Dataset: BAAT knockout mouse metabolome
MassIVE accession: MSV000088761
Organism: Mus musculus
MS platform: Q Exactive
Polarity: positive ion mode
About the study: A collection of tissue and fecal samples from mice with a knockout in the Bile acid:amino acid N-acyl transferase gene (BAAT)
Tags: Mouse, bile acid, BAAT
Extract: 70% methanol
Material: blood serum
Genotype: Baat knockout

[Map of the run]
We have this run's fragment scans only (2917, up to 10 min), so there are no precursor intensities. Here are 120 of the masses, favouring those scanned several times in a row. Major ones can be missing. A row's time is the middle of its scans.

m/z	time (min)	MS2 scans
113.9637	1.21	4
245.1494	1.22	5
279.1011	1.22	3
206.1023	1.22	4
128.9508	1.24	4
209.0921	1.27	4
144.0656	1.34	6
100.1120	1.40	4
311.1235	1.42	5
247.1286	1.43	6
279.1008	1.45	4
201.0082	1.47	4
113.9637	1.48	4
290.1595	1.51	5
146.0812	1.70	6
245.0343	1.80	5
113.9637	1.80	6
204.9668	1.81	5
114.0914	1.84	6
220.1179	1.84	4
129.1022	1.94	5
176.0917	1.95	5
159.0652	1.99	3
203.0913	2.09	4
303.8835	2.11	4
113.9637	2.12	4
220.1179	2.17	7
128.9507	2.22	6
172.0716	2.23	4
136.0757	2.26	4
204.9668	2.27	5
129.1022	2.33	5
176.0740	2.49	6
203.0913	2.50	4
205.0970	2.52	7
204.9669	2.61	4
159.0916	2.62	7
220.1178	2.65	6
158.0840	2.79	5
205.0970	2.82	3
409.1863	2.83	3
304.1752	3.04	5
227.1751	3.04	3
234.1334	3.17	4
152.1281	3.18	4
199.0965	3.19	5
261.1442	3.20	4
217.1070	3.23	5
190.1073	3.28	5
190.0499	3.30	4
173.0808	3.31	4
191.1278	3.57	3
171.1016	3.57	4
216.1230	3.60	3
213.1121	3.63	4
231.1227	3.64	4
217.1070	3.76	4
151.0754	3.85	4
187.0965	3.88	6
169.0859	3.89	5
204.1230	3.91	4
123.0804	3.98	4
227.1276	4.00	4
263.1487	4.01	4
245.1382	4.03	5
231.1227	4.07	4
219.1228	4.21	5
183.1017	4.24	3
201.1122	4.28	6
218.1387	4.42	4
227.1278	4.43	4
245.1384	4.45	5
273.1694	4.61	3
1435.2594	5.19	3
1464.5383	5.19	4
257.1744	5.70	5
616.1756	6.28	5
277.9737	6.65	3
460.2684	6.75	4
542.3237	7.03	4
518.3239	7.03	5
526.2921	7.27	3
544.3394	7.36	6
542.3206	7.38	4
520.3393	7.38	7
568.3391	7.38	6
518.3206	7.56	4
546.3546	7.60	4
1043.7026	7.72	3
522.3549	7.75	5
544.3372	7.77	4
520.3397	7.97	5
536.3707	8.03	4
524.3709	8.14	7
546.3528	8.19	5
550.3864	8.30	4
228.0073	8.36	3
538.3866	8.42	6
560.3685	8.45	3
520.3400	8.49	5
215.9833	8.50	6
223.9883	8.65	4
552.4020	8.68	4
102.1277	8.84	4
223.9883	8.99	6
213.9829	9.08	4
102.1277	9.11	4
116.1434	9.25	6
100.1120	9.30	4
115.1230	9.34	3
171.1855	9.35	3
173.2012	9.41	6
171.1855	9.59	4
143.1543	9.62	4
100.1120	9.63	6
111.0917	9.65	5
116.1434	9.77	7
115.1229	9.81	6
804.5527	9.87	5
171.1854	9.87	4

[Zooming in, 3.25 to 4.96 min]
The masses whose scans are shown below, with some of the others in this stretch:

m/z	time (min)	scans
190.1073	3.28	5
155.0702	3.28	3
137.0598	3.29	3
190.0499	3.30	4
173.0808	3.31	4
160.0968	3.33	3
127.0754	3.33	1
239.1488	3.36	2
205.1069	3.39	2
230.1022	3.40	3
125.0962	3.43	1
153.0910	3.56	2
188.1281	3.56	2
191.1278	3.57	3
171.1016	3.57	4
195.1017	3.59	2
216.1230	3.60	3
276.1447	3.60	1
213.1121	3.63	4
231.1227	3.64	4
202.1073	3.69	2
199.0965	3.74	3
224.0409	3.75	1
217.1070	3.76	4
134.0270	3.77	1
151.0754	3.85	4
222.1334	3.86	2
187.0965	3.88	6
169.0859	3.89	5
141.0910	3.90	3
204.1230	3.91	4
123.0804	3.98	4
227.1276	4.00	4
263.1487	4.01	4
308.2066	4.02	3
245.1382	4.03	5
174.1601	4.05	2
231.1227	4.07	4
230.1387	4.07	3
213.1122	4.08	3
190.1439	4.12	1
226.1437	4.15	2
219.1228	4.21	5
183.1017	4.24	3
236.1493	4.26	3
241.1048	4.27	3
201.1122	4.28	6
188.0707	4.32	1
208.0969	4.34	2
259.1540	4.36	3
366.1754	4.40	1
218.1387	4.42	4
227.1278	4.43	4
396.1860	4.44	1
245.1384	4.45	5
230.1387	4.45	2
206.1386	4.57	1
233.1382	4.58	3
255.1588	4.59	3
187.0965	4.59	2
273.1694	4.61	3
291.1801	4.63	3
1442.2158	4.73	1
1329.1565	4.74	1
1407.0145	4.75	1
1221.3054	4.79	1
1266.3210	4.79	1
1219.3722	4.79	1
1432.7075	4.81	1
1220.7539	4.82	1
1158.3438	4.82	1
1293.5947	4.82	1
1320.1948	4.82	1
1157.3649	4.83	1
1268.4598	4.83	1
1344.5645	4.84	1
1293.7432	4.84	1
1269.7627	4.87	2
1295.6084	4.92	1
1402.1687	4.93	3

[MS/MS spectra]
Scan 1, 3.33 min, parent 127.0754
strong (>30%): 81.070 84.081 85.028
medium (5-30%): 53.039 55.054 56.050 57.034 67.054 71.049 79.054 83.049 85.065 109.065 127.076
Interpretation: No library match. No confident formula. Neutral losses: C2H2O to 85.065, C3H6 to 85.028, CH2O2 to 81.070, C2H4O2 to 67.054. Fragments with one fitting formula: 109.065 C7H9O+, 85.065 C5H9O+, 85.028 C4H5O2+, 81.070 C6H9+, 67.054 C5H7+.

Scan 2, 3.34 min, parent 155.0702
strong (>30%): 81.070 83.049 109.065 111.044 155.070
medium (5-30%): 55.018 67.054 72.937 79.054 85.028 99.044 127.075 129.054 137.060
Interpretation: Peaks explained: 137.060 C8H9O2+, 129.054 C6H9O3+, 111.044 C6H7O2+, 109.065 C7H9O+, 83.049 C5H7O+, 81.070 C6H9+. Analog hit: Monomethyl glutaric acid | COC(=O)CCCC(=O)O | [M+H-H2O]+ | delta +26.0157 | +C2H2. Ion formula C8H11O3+. The link is tentative.

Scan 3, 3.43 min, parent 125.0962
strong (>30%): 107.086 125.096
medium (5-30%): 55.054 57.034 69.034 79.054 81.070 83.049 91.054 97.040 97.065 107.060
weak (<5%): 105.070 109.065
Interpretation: Assigned ions: 107.086 C8H11+, 83.049 C5H7O+, 81.070 C6H9+, 55.054 C4H7+. Ion formula C8H13O+; adduct and structure open. (p = 0.97)

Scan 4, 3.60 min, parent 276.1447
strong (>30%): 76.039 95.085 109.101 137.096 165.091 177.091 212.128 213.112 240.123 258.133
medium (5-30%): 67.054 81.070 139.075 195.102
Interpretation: Assigned ions: 213.112 C11H17O4+, 165.091 C10H13O2+. Tentative composition C12H22NO6+. (p = 0.69)

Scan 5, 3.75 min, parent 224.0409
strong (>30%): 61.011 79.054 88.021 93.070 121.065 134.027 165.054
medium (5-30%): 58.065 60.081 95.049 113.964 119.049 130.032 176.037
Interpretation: Fragment formulas: 134.027 C4H8NO2S+, 93.070 C7H9+, 88.021 C3H6NS+, 79.054 C6H7+. C7H14NO3S2+; most likely C7H13NO3S2 as [M+H]+. No structure assigned. (p = 0.94).
Possible structures for C7H13NO3S2 [M+H]+ (probability):
2-acetamido-3-(methylsulfanylmethylsulfanyl)propanoic acid, CSCSCC(NC(C)=O)C(=O)O, p=40%
2-acetamido-4-(methyldisulfanyl)butanoic acid, CSSCCC(NC(C)=O)C(=O)O, p=4%
other, p=56%

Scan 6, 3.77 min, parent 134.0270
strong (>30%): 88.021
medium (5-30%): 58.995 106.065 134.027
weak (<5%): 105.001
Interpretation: Peaks explained: 88.021 C3H6NS+, 58.995 C2H3S+. Ion formula C4H8NO2S+; adduct and structure open. (p = 1.00) Class: Carboxylic acids and derivatives. Possibly formed in the source.

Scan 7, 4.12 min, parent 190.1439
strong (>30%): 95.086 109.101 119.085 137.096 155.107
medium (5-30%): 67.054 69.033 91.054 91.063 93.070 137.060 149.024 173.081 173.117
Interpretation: Peaks explained: 155.107 C9H15O2+, 137.096 C9H13O+, 95.086 C7H11+. Ion formula C9H20NO3+; adduct and structure open. (p = 1.00)

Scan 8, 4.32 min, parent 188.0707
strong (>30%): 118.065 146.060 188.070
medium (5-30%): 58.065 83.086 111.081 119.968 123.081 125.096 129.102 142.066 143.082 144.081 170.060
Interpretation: Fragment formulas: 170.060 C11H8NO+, 146.060 C9H8NO+, 118.065 C8H8N+. Ion formula C11H10NO2+; adduct and structure open. (p = 1.00)

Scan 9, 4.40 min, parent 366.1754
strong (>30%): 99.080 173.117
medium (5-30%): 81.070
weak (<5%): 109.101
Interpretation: Peaks explained: 173.117 C9H17O3+, 109.101 C8H13+, 99.080 C6H11O+, 81.070 C6H9+. Tentative composition C15H28NO9+. (p = 0.80)

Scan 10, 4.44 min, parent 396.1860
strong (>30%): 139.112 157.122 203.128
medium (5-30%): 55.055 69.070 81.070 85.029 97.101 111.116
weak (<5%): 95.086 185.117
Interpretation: Assigned product ions: 203.128 C10H19O4+, 157.122 C9H17O2+, 139.112 C9H15O+. C16H30NO10+; most likely C16H26O10 as [M+NH4]+. No structure assigned. (p = 0.92) Class: Fatty Acyls.

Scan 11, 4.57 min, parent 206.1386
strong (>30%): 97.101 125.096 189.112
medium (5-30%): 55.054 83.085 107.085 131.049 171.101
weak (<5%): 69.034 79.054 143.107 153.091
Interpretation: Peaks explained: 189.112 C9H17O4+, 125.096 C8H13O+. C9H20NO4+; most likely C9H16O4 as [M+NH4]+. No structure assigned. (p = 0.96).
Possible structures for C9H16O4 [M+NH4]+ (probability):
Azelaic acid, O=C(O)CCCCCCCC(=O)O, p=28%
other, p=72%

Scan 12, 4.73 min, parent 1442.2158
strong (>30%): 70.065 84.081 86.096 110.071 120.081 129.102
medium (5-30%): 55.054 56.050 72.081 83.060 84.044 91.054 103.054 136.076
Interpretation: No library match. No confident formula. Fragments with one fitting formula: 120.081 C8H10N+, 110.071 C5H8N3+, 86.096 C5H12N+, 84.081 C5H10N+, 70.065 C4H8N+.

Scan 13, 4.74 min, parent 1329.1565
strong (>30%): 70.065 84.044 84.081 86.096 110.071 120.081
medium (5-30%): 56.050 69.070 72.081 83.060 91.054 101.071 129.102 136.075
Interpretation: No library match. No confident formula. Fragments with one fitting formula: 120.081 C8H10N+, 110.071 C5H8N3+, 86.096 C5H12N+, 84.081 C5H10N+, 70.065 C4H8N+.

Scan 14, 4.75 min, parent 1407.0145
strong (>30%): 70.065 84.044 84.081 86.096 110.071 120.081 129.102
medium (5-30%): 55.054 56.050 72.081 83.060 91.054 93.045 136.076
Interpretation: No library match. No confident formula. Fragments with one fitting formula: 120.081 C8H10N+, 110.071 C5H8N3+, 86.096 C5H12N+, 84.081 C5H10N+, 70.065 C4H8N+.

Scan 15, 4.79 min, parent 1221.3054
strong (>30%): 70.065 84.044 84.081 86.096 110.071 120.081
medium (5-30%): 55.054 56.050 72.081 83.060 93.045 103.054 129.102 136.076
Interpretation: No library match. No confident formula. Fragments with one fitting formula: 120.081 C8H10N+, 110.071 C5H8N3+, 86.096 C5H12N+, 84.081 C5H10N+, 70.065 C4H8N+.

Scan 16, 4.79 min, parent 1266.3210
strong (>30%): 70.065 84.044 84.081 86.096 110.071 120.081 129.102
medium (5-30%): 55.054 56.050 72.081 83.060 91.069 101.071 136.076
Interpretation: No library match. No confident formula. Fragments with one fitting formula: 120.081 C8H10N+, 110.071 C5H8N3+, 86.096 C5H12N+, 84.081 C5H10N+, 70.065 C4H8N+.

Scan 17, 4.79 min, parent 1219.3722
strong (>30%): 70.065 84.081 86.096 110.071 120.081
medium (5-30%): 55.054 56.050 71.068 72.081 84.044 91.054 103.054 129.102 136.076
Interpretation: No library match. No confident formula. Fragments with one fitting formula: 120.081 C8H10N+, 110.071 C5H8N3+, 86.096 C5H12N+, 84.081 C5H10N+, 70.065 C4H8N+.

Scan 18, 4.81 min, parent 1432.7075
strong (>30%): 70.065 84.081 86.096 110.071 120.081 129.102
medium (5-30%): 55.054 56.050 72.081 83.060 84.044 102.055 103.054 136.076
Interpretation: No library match. No confident formula. Fragments with one fitting formula: 120.081 C8H10N+, 110.071 C5H8N3+, 86.096 C5H12N+, 84.081 C5H10N+, 70.065 C4H8N+.

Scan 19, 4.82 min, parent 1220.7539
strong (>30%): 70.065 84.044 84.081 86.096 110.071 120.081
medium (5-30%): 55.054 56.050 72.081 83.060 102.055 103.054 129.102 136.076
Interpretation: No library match. No confident formula. Fragments with one fitting formula: 120.081 C8H10N+, 110.071 C5H8N3+, 86.096 C5H12N+, 84.081 C5H10N+, 70.065 C4H8N+.

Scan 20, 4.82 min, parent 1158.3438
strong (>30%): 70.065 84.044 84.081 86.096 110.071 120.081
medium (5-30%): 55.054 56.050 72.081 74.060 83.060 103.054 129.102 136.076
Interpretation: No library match. No confident formula. Fragments with one fitting formula: 120.081 C8H10N+, 110.071 C5H8N3+, 86.096 C5H12N+, 84.081 C5H10N+, 70.065 C4H8N+.

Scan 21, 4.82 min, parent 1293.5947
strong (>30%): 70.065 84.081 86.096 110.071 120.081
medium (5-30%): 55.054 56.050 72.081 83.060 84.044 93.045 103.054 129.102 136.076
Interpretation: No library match. No confident formula. Fragments with one fitting formula: 120.081 C8H10N+, 110.071 C5H8N3+, 86.096 C5H12N+, 84.081 C5H10N+, 70.065 C4H8N+.

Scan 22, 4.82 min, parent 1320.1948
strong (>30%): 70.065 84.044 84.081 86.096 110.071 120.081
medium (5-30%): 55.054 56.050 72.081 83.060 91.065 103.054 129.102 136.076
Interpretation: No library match. No confident formula. Fragments with one fitting formula: 120.081 C8H10N+, 110.071 C5H8N3+, 86.096 C5H12N+, 84.081 C5H10N+, 70.065 C4H8N+.

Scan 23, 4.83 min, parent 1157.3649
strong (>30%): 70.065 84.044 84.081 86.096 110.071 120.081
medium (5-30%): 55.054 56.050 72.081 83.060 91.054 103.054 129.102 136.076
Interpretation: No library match. No confident formula. Fragments with one fitting formula: 120.081 C8H10N+, 110.071 C5H8N3+, 86.096 C5H12N+, 84.081 C5H10N+, 70.065 C4H8N+.

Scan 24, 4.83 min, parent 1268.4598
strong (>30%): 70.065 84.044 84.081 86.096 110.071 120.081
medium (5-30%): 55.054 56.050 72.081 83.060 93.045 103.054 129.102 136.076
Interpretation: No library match. No confident formula. Fragments with one fitting formula: 120.081 C8H10N+, 110.071 C5H8N3+, 86.096 C5H12N+, 84.081 C5H10N+, 70.065 C4H8N+.

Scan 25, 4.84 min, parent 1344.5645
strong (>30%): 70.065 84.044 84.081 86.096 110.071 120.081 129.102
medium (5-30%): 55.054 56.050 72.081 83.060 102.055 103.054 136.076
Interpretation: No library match. No confident formula. Fragments with one fitting formula: 120.081 C8H10N+, 110.071 C5H8N3+, 86.096 C5H12N+, 84.081 C5H10N+, 70.065 C4H8N+.

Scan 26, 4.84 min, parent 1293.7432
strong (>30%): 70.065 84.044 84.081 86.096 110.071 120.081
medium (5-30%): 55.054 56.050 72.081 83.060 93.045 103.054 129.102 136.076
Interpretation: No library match. No confident formula. Fragments with one fitting formula: 120.081 C8H10N+, 110.071 C5H8N3+, 86.096 C5H12N+, 84.081 C5H10N+, 70.065 C4H8N+.

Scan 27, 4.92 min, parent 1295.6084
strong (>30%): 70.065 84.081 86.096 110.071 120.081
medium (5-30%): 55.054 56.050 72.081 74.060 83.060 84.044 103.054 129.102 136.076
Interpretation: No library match. No confident formula. Fragments with one fitting formula: 120.081 C8H10N+, 110.071 C5H8N3+, 86.096 C5H12N+, 84.081 C5H10N+, 70.065 C4H8N+.

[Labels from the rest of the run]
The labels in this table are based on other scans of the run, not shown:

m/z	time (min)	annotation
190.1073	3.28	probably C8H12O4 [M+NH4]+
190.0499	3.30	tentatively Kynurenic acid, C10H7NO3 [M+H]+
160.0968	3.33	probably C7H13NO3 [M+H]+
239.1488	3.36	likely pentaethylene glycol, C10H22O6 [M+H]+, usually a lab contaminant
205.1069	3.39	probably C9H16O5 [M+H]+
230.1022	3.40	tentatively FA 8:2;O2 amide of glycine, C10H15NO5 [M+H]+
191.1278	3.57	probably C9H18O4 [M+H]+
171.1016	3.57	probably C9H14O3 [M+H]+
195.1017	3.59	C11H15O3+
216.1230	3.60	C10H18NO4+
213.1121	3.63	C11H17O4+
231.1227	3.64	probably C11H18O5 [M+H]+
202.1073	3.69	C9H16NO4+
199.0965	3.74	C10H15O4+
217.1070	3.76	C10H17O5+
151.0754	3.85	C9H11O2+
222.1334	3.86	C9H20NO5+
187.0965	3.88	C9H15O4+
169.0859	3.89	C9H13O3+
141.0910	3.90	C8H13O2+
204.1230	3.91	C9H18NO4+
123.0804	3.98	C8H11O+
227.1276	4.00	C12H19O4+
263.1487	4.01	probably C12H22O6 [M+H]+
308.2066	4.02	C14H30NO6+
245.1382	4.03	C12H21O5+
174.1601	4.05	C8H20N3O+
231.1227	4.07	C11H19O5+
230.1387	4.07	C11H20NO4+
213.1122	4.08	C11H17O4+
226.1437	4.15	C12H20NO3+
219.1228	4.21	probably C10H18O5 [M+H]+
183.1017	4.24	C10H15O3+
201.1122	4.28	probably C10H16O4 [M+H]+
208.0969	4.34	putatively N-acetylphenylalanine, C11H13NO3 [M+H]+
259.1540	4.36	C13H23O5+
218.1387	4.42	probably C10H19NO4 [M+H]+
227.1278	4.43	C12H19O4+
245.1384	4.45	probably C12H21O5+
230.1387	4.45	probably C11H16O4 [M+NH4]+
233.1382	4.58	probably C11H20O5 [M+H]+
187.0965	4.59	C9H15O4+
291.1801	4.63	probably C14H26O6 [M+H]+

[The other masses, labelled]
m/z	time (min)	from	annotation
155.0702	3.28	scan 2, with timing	probably [M+H-H2O]+ of the molecule that gives 190.1073 (C8H12O4)
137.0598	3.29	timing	probably [M+H-2H2O]+ of the molecule that gives 190.1073 (C8H12O4)
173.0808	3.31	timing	probably [M+H]+ of the molecule that gives 190.1073 (C8H12O4)
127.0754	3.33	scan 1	not assigned
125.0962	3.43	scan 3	C8H13O+
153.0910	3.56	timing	probably [M+H-H2O]+ of the molecule that gives 171.1016 (C9H14O3)
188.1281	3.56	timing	probably [M+NH4]+ of the molecule that gives 171.1016 (C9H14O3)
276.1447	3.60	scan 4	tentatively C12H22NO6+
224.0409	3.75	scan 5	probably C7H13NO3S2 [M+H]+
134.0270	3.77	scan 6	C4H8NO2S+
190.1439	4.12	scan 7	C9H20NO3+
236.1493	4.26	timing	probably [M+NH4]+ of the molecule that gives 219.1228 (C10H18O5)
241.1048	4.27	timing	probably [M+Na]+ of the molecule that gives 219.1228 (C10H18O5)
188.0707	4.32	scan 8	C11H10NO2+
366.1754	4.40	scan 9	tentatively C15H28NO9+
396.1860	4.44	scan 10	probably C16H26O10 [M+NH4]+
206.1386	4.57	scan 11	probably C9H16O4 [M+NH4]+
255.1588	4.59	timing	probably [M+H-2H2O]+ of the molecule that gives 291.1801 (C14H26O6)
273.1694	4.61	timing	probably [M+H-H2O]+ of the molecule that gives 291.1801 (C14H26O6)
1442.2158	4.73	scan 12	not assigned
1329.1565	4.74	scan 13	not assigned
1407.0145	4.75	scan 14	not assigned
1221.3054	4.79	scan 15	not assigned
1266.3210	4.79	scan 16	not assigned
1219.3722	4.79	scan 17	not assigned
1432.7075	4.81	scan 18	not assigned
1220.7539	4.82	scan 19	not assigned
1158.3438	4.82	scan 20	not assigned
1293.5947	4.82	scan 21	not assigned
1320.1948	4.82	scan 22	not assigned
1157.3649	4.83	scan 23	not assigned
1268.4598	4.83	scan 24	not assigned
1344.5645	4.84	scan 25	not assigned
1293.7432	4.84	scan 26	not assigned
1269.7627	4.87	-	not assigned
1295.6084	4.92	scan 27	not assigned
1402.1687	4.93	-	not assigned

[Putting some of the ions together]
- At 3.28 min, 4 masses probably come from one molecule, C8H12O4: 190.1073 [M+NH4]+, 173.0808 [M+H]+, 155.0702 [M+H-H2O]+ and 137.0598 [M+H-2H2O]+.
- At 3.57 min, 3 masses probably come from one molecule, C9H14O3: 171.1016 [M+H]+, 188.1281 [M+NH4]+ and 153.0910 [M+H-H2O]+.
- At 4.21 min, 3 masses probably come from one molecule, C10H18O5: 219.1228 [M+H]+, 241.1048 [M+Na]+ and 236.1493 [M+NH4]+.
- At 4.63 min, 3 masses probably come from one molecule, C14H26O6: 291.1801 [M+H]+, 273.1694 [M+H-H2O]+ and 255.1588 [M+H-2H2O]+.